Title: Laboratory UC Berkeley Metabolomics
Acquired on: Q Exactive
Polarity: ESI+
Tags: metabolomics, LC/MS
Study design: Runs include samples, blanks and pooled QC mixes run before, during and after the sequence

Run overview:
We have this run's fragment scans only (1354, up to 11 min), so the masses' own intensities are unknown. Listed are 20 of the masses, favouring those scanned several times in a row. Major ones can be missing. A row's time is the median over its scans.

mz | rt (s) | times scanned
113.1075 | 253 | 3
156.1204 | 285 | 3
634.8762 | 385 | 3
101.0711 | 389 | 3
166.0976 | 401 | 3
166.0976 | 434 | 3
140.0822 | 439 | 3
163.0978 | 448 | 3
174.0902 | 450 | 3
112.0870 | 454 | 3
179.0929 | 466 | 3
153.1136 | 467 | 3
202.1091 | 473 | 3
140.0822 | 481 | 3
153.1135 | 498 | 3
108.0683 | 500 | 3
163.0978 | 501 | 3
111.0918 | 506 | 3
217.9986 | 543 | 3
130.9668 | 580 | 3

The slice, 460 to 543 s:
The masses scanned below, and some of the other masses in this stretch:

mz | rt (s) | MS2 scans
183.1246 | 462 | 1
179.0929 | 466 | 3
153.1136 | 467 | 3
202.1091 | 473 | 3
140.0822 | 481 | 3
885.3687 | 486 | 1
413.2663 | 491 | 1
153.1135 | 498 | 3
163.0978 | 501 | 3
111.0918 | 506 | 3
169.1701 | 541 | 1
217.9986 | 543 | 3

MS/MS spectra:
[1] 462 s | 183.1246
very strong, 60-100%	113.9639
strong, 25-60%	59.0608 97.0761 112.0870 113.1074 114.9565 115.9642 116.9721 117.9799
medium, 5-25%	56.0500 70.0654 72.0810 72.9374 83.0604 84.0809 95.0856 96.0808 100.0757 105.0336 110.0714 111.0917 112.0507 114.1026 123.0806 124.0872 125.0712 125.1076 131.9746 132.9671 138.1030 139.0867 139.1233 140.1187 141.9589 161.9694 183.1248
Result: Tentative composition C8H15N4O+. This spectrum alone may not be enough to confirm it.
Assigned peaks:
  56.0500 C3H6N+
  59.0608 C2H7N2+
  70.0654 C4H8N+
  72.0810 C4H10N+
  83.0604 C4H7N2+
  84.0809 C5H10N+ (loss of C3H5N3O)
  96.0808 C6H10N+ (loss of C2H5N3O)
  97.0761 C5H9N2+ (loss of C3H6N2O)
  100.0757 C5H10NO+ (loss of C3H5N3)
  110.0714 C5H8N3+ (loss of C3H7NO)
  111.0917 C6H11N2+ (loss of C2H4N2O)
  112.0507 C4H6N3O+ (loss of C4H9N)
  112.0870 C5H10N3+ (loss of C3H5NO)
  113.1074 C6H13N2+ (loss of C2H2N2O)
  114.1026 C5H12N3+ (loss of C3H3NO)
  124.0872 C6H10N3+ (loss of C2H5NO)
  125.0712 C6H9N2O+ (loss of C2H6N2)
  125.1076 C7H13N2+ (loss of CH2N2O)
  138.1030 C7H12N3+ (loss of CH3NO)
  139.0867 C7H11N2O+ (loss of CH4N2)
  140.1187 C7H14N3+ (loss of HNCO)
  183.1248 precursor

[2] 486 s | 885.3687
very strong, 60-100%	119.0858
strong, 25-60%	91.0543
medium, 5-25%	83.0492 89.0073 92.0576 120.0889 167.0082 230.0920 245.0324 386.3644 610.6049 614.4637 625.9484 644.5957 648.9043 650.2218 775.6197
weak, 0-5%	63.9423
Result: Low-mass fragments fit 119.0858 C9H11+, 91.0543 C7H7+, 83.0492 C5H7O+. No formula scored well. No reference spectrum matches.

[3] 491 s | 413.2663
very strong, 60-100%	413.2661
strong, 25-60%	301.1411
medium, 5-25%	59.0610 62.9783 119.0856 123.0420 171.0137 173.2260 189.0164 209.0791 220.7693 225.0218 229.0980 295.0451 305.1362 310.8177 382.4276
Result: Tentatively Diisooctyl phthalate, CC(C)CCCCCOC(=O)c1ccccc1C(=O)OCCCCCC(C)C or a related isomer (C24H38O4, [M+Na]+).

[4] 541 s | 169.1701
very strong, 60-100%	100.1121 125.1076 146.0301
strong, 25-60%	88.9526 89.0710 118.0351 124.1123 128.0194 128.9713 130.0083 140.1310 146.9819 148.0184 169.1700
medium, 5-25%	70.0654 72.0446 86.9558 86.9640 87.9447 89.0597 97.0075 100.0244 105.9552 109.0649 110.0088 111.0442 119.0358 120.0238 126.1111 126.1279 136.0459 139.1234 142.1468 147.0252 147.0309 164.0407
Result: Tentative composition C10H21N2+. This spectrum alone may not be enough to confirm it. Much of the strong signal is not assigned to this ion.

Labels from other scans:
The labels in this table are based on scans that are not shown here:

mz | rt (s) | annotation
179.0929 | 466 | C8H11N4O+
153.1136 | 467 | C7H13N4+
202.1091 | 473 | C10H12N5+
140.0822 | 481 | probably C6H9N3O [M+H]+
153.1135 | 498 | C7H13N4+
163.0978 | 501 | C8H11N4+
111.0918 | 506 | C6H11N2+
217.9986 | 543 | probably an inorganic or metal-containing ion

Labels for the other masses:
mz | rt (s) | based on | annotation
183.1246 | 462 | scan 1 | tentatively C8H15N4O+
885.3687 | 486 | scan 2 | no label
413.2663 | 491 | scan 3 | tentatively Diisooctyl phthalate or an isomer, C24H38O4 [M+Na]+, usually a lab contaminant
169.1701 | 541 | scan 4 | tentatively C10H21N2+ (the spectrum may be mixed)